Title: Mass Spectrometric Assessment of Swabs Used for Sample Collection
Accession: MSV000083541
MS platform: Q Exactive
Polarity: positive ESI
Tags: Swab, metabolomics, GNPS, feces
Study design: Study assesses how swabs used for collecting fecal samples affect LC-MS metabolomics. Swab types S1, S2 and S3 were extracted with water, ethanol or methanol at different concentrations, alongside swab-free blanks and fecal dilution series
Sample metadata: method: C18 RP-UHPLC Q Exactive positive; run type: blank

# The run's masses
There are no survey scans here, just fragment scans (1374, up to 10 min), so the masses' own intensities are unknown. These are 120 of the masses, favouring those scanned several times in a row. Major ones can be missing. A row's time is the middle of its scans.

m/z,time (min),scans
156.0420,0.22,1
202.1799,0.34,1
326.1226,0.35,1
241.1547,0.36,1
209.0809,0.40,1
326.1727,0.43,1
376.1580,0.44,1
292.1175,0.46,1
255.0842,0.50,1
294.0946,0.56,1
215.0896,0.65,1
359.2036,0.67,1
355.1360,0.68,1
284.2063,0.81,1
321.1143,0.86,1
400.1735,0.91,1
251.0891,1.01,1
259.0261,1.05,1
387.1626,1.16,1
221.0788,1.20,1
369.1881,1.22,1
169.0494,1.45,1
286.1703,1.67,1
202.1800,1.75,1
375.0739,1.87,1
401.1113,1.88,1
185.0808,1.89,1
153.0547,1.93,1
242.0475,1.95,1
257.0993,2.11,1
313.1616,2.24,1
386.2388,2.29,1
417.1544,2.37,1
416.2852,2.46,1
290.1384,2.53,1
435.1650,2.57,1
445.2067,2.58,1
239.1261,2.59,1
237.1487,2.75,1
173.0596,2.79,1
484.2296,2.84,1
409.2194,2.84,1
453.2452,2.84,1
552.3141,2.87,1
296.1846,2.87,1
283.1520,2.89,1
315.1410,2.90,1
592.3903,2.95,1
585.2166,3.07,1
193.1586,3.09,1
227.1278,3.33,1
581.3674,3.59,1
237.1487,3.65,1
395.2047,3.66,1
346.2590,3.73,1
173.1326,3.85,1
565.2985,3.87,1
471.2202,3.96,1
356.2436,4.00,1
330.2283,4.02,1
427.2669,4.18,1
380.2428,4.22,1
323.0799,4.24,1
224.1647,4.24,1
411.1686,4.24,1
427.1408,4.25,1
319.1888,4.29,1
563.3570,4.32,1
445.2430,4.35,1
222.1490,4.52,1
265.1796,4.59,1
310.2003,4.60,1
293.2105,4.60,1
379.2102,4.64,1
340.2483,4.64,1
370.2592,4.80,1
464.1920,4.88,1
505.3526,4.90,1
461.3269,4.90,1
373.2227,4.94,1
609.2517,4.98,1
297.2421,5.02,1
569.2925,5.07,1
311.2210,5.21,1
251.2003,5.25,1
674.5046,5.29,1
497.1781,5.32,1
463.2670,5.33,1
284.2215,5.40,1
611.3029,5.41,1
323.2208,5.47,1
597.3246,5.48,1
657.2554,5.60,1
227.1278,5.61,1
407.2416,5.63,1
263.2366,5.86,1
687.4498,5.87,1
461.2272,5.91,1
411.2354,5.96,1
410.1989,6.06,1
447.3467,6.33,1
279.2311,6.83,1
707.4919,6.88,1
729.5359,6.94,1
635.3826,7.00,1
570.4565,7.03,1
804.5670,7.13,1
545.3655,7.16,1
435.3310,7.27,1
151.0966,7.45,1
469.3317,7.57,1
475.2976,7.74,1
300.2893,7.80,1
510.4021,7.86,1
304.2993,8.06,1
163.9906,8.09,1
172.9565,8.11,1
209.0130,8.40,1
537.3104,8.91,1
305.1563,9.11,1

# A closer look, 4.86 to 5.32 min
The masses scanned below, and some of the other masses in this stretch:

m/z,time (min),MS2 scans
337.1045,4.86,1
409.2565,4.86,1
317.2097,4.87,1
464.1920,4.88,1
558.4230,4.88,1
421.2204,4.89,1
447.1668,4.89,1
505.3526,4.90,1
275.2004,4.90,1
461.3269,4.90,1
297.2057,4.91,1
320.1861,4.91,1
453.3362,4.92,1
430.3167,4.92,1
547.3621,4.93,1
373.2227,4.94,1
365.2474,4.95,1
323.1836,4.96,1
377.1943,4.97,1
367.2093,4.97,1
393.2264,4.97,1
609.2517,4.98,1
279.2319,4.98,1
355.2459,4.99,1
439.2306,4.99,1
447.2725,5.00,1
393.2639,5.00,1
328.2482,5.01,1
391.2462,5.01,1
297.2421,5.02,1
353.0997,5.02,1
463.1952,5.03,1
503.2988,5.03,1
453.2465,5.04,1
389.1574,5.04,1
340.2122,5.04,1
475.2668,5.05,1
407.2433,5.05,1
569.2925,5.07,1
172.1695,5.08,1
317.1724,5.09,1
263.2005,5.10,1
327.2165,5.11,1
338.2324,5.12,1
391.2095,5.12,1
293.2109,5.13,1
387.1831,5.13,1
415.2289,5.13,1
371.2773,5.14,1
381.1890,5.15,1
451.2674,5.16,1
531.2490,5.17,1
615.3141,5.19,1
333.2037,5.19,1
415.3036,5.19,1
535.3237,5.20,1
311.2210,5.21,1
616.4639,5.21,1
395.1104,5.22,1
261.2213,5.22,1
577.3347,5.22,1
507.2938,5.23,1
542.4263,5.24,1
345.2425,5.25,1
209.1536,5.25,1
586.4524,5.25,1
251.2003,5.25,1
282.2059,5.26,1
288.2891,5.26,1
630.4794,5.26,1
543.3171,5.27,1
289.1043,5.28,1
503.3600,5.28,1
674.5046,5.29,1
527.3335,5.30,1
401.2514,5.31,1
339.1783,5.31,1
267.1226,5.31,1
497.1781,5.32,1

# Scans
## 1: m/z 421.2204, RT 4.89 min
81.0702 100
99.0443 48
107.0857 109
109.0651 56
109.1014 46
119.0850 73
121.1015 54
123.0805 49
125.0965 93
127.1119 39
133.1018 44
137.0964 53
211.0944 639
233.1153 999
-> Low-mass fragments fit 125.0965 C8H13O+, 119.0850 C9H11+, 109.0651 C7H9O+, 107.0857 C8H11+, 81.0702 C6H9+. No formula scored well. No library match.

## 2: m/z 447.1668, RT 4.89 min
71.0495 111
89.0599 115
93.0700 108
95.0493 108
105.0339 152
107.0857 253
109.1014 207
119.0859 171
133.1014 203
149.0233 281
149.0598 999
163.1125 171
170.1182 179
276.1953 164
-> Tentative composition C23H27O9+. This scan alone may not settle the call.

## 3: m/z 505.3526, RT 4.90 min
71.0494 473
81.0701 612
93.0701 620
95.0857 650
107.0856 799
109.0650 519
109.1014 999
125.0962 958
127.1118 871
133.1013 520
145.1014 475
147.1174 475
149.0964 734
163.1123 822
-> Ion C30H49O6+, likely [M+H]+ of C30H48O6; structure open. This scan alone may not settle the call.

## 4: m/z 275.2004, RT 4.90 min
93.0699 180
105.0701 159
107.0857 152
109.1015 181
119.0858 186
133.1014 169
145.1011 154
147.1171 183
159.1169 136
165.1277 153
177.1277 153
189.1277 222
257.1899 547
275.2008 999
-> The ion is C18H27O2+.

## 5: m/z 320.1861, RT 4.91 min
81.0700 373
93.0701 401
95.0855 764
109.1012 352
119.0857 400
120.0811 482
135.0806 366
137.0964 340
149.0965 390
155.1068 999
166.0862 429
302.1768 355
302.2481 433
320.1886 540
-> Mass differences fit H2O to 302.1768. Ion C18H26NO4+, likely [M+H]+ of C18H25NO4; structure open.

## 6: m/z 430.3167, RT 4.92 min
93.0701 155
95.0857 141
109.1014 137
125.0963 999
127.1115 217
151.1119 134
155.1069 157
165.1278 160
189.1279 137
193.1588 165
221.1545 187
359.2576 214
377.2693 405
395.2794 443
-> Mass differences fit H2O + NH3 to 395.2794. Ion C23H44NO6+, likely [M+NH4]+ of C23H40O6; structure open.

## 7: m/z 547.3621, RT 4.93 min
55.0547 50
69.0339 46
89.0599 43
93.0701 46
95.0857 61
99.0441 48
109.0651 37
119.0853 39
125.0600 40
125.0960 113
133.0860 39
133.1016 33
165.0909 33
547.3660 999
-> Fragment formulas: 125.0960 C8H13O+, 99.0441 C5H7O2+, 95.0857 C7H11+, 55.0547 C4H7+. Tentative composition C32H51O7+.
Possible structures for C32H50O7 [M+H]+ (probability):
  0.20 CC(=O)OC(CC(C)C1=C2CC(O)C3C4(C)CCC(=O)C(C)(C)C4CCC3(C)C2(C)CC1OO)C1OC1(C)C
  0.80 other

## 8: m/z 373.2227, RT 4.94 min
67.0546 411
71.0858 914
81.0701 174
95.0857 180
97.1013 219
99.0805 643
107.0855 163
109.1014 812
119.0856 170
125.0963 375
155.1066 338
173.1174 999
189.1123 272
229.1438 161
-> Tentative composition C19H33O7+. This ion alone may not settle the call.

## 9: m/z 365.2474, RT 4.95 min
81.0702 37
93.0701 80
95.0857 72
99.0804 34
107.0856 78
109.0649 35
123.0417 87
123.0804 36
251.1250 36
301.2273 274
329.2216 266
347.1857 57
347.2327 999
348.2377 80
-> Low-mass fragments fit 107.0856 C8H11+, 95.0857 C7H11+, 93.0701 C7H9+. No formula scored well. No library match.

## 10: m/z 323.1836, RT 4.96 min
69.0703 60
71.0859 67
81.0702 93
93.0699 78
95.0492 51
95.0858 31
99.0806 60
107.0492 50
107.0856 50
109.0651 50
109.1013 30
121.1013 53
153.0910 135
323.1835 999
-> Low-mass fragments fit 99.0806 C6H11O+, 93.0699 C7H9+, 81.0702 C6H9+, 71.0859 C5H11+, 69.0703 C5H9+. No formula scored well. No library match.

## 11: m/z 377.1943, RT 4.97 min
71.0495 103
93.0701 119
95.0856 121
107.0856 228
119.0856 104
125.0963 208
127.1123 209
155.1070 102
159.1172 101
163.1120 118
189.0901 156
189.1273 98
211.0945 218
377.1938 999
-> Tentatively CC(=O)OC1C(O)C(C)(O)C(C=CC(=O)O)C2(C)CCCC(C)(C)C12 or a related isomer (C19H30O6, [M+Na]+). This scan alone may not settle the call.
Possible structures for C19H30O6 [M+Na]+ (probability):
  0.38 CC(=O)OC1C(O)C(C)(O)C(C=CC(=O)O)C2(C)CCCC(C)(C)C12
  0.62 other

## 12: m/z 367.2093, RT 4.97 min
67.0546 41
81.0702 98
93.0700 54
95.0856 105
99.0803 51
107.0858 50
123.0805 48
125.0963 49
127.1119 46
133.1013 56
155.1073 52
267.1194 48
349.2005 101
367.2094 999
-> Mass differences fit H2O to 349.2005. Tentative composition C18H32NaO6+. This ion alone may not settle the call.

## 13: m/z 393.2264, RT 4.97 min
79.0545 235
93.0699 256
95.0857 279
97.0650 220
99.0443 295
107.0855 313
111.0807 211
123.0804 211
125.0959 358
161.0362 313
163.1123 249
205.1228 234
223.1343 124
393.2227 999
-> Fragments: 125.0959 C8H13O+, 107.0855 C8H11+, 99.0443 C5H7O2+. Ion C20H34NaO6+, likely [M+Na]+ of C20H34O6; structure open.

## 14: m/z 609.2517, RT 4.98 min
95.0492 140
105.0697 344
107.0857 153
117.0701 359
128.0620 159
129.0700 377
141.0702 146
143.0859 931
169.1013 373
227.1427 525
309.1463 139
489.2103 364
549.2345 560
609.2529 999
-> Ion C28H42NaO13+, likely [M+Na]+ of C28H42O13; structure open.

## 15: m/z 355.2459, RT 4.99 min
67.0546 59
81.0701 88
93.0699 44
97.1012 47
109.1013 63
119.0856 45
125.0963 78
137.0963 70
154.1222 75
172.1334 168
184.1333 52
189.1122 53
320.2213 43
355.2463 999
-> Tentative composition C20H35O5+. This scan alone may not settle the call.

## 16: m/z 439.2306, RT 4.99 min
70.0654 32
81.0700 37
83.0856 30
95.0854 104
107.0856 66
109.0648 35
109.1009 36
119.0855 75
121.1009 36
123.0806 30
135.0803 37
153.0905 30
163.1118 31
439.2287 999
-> Low-mass fragments fit 135.0803 C9H11O+, 119.0855 C9H11+, 107.0856 C8H11+, 95.0854 C7H11+, 81.0700 C6H9+. No formula scored well. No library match.

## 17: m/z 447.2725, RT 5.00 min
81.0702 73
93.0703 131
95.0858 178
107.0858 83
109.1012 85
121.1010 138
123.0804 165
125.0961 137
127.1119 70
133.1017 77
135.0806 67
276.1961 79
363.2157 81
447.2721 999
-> Low-mass fragments fit 125.0961 C8H13O+, 123.0804 C8H11O+, 121.1010 C9H13+, 95.0858 C7H11+, 93.0703 C7H9+. Tentative formulas, best first: C26H39O6+ 0.22. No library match. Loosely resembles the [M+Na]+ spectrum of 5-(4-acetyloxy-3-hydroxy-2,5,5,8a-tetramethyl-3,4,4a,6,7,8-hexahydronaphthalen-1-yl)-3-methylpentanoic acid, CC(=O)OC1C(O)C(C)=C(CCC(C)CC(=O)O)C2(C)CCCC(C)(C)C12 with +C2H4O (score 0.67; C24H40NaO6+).

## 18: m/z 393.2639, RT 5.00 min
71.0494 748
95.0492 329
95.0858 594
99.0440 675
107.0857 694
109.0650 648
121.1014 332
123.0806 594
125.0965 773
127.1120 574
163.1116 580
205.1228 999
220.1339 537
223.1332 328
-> Tentative formulas, best first: C23H37O5+ 0.84. If C23H37O5+: assigned product ions: 205.1228 C13H17O2+, 125.0965 C8H13O+, 107.0857 C8H11+, 71.0494 C4H7O+. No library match.

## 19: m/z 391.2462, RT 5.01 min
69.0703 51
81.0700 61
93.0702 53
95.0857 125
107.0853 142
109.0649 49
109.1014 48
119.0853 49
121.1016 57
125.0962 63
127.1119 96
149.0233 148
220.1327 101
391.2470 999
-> Tentative composition C23H35O5+.

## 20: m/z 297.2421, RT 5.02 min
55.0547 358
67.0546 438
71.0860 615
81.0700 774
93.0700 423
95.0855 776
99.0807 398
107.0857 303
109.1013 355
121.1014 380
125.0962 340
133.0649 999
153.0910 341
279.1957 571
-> The ion is C18H33O3+. This scan alone may not settle the call.

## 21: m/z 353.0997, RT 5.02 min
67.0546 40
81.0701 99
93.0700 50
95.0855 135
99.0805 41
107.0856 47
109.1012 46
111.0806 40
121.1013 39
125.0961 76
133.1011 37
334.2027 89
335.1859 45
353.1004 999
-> Ion C18H18NaO6+, likely [M+Na]+ of C18H18O6; structure open. This ion alone may not settle the call.

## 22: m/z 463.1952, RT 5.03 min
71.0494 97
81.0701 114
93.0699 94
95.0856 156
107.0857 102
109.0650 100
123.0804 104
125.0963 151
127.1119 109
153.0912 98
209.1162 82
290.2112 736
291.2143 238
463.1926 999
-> Tentative composition C22H32NaO9+. This scan alone may not settle the call.

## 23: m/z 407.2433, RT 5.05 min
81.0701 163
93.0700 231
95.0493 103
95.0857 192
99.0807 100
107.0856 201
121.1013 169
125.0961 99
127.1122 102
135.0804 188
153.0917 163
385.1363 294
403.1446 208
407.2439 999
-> Tentative composition C23H35O6+. This scan alone may not settle the call.

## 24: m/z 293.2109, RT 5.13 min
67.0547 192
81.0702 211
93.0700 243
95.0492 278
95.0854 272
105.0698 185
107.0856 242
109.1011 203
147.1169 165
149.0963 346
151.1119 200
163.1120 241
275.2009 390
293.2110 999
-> The ion is C18H29O3+. Likely class: Fatty Acyls.

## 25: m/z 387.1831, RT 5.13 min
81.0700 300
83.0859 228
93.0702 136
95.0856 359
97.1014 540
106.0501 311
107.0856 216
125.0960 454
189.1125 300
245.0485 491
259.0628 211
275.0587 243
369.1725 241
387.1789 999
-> Mass differences fit H2O to 369.1725. Low-mass fragments fit 125.0960 C8H13O+, 106.0501 C3H8NO3+, 97.1014 C7H13+, 95.0856 C7H11+, 81.0700 C6H9+. Tentative formulas, best first: C21H28N2O3P+ 0.16; C20H24FN4O3+ 0.11. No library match.

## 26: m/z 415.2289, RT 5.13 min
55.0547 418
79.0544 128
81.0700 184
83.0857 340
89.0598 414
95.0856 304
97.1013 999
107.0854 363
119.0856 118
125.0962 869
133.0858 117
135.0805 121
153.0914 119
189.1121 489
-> Low-mass fragments fit 125.0962 C8H13O+, 107.0854 C8H11+, 97.1013 C7H13+, 89.0598 C4H9O2+, 55.0547 C4H7+. Commonly read as 89.0598 (polyethylene glycol unit), though other structures fit. Tentative formulas, best first: C19H36NaO8+ 0.15. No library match.

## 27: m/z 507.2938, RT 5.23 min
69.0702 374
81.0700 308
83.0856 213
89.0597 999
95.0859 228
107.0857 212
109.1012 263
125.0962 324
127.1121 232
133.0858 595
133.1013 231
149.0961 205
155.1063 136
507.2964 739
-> Low-mass fragments fit 133.0858 C6H13O3+, 125.0962 C8H13O+, 89.0597 C4H9O2+, 81.0700 C6H9+, 69.0702 C5H9+. Commonly read as 133.0858 (polyethylene glycol unit), 89.0597 (polyethylene glycol unit), though other structures fit. Tentative formulas, best first: C28H43O8+ 0.47. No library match.

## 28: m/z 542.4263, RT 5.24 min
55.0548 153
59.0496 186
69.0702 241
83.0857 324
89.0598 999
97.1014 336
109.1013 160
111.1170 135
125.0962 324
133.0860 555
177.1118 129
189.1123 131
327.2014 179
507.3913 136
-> Mass differences fit H2O + NH3 to 507.3913. Tentatively CCCCCCCCCCCOCCOCCOCCOCCOCCOCCOCCOCCO or a related isomer (C27H56O9, [M+NH4]+). Likely class: Organooxygen compounds.
Possible structures for C27H56O9 [M+NH4]+ (probability):
  0.23 CCCCCCCCCCCOCCOCCOCCOCCOCCOCCOCCOCCO
  0.77 other

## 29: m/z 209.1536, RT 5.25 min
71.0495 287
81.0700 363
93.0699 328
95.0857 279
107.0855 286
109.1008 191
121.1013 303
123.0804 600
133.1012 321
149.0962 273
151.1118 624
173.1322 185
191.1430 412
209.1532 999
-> Assigned ions: 151.1118 C10H15O+, 123.0804 C8H11O+. The ion is C13H21O2+.

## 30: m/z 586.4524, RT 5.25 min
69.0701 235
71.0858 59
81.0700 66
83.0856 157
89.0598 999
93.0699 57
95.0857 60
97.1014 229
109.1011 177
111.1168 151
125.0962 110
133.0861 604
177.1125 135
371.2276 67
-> Fragment formulas: 133.0861 C6H13O3+, 89.0598 C4H9O2+. Ion C29H64NO10+, likely [M+NH4]+ of C29H60O10; structure open.
Possible structures for C29H60O10 [M+NH4]+ (probability):
  0.11 CCCCCCCCCCCC(O)COCCOCCOCCOCCOCCOCCOCCOCCO (in silico)
  0.05 CCCCCCCCCCCOCCOCCOCCOCCOCCOCCOCCOCCOCCO
  0.84 other

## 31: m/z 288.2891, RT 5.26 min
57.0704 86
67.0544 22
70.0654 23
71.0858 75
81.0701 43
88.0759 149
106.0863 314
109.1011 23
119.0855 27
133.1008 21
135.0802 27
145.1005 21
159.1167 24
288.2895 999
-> Tentative composition C17H38NO2+.
Possible structures for C17H34O2 [M+NH4]+ (probability):
  0.25 Methyl hexadecanoate, CCCCCCCCCCCCCCCC(=O)OC
  0.11 FA 17:0, CCCCCCCCCCCCCCCCC(=O)O
  0.64 other

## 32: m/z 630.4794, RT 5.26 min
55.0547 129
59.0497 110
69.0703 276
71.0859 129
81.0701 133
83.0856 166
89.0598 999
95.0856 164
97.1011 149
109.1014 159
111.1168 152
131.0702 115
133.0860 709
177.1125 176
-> Ion C31H68NO11+, likely [M+NH4]+ of C31H64O11; structure open.
Possible structures for C31H64O11 [M+NH4]+ (probability):
  0.07 CCCCCCCCCCCC(O)COCCOCCOCCOCCOCCOCCOCCOCCOCCO (in silico)
  0.03 CCCCCCCCCCCOCCOCCOCCOCCOCCOCCOCCOCCOCCOCCO
  0.90 other

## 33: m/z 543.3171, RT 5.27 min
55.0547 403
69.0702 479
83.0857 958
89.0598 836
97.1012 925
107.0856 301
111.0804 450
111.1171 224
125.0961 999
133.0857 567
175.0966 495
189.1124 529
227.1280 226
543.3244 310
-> Tentative composition C28H47O10+. This ion alone may not settle the call.

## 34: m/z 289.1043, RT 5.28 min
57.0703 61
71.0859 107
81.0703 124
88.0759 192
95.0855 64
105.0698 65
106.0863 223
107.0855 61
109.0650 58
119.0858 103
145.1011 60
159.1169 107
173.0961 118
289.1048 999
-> Ion C14H18NaO5+, likely [M+Na]+ of C14H18O5; structure open. This scan alone may not settle the call.

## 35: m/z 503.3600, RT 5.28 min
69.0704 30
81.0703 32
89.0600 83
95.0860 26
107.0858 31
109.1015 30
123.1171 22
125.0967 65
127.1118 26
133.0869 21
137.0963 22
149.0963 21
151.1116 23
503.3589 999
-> Low-mass fragments fit 125.0967 C8H13O+, 107.0858 C8H11+, 89.0600 C4H9O2+, 81.0703 C6H9+, 69.0704 C5H9+. Commonly read as 89.0600 (polyethylene glycol unit), though other structures fit. No formula scored well. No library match.

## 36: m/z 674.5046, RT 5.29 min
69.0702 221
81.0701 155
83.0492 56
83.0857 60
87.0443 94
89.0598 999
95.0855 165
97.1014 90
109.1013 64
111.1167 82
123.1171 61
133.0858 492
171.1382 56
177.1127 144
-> Tentatively CCCCCCCCCCCOCCOCCOCCOCCOCCOCCOCCOCCOCCOCCOCCO or a related isomer (C33H68O12, [M+NH4]+).

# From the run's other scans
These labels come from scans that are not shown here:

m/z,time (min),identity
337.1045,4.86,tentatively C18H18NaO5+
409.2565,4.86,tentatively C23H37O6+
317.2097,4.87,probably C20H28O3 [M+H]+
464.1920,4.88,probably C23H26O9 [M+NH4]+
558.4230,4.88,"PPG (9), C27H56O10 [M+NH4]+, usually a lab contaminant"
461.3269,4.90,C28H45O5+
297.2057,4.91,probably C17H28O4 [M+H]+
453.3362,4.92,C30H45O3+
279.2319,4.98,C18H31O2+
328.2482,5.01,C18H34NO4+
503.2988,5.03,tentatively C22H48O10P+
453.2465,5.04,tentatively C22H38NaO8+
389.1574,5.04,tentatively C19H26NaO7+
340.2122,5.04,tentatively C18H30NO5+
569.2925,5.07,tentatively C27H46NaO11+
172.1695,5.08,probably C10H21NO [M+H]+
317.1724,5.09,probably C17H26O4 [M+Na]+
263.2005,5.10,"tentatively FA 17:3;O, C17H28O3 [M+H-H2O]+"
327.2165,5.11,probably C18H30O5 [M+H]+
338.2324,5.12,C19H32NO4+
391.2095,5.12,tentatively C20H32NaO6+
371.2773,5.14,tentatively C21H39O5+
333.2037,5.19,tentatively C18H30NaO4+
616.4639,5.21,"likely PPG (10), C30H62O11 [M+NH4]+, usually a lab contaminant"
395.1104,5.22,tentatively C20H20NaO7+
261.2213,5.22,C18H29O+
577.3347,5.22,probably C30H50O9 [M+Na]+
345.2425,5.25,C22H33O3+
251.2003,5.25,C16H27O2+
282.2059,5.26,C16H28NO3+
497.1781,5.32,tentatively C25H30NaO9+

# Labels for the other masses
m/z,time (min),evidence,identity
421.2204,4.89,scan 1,not assigned
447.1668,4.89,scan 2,tentatively C23H27O9+
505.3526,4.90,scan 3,probably C30H48O6 [M+H]+
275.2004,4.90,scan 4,C18H27O2+
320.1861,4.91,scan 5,probably C18H25NO4 [M+H]+
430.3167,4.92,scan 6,probably C23H40O6 [M+NH4]+
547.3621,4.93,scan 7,tentatively C32H51O7+
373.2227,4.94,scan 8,tentatively C19H33O7+
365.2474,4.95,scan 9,not assigned
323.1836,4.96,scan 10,not assigned
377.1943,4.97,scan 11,"tentatively CC(=O)OC1C(O)C(C)(O)C(C=CC(=O)O)C2(C)CCCC(C)(C)C12 or an isomer, C19H30O6 [M+Na]+"
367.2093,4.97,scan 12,tentatively C18H32NaO6+
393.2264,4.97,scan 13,probably C20H34O6 [M+Na]+
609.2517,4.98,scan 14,probably C28H42O13 [M+Na]+
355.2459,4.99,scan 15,tentatively C20H35O5+
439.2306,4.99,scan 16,not assigned
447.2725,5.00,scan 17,not assigned
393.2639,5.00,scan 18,not assigned
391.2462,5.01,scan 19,tentatively C23H35O5+
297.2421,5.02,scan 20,probably C18H33O3+
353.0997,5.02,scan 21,probably C18H18O6 [M+Na]+
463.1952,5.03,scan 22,tentatively C22H32NaO9+
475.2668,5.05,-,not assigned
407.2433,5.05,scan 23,tentatively C23H35O6+
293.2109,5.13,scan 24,C18H29O3+
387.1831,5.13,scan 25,not assigned
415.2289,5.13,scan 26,not assigned
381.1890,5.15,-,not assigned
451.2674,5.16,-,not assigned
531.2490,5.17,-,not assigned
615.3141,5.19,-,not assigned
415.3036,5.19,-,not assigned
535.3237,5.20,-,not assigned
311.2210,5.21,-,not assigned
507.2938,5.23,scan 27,not assigned
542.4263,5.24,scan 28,"tentatively CCCCCCCCCCCOCCOCCOCCOCCOCCOCCOCCOCCO or an isomer, C27H56O9 [M+NH4]+, usually a lab contaminant"
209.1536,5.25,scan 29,C13H21O2+
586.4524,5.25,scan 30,"probably C29H60O10 [M+NH4]+, in a PEG-type series, so probably a contaminant"
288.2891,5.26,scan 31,tentatively C17H38NO2+
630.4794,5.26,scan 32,"probably C31H64O11 [M+NH4]+, in a PEG-type series, so probably a contaminant"
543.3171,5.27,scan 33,tentatively C28H47O10+
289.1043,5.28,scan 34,probably C14H18O5 [M+Na]+
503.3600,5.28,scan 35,not assigned
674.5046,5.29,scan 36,"tentatively CCCCCCCCCCCOCCOCCOCCOCCOCCOCCOCCOCCOCCOCCOCCO or an isomer, C33H68O12 [M+NH4]+, usually a lab contaminant"
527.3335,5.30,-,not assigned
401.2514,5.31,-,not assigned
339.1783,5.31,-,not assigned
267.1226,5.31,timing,probably [M+H]+ of the molecule that gives 289.1043 (C14H18O5)

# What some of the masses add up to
- At 5.28 min, 2 masses probably come from one molecule, C14H18O5: 289.1043 [M+Na]+ and 267.1226 [M+H]+.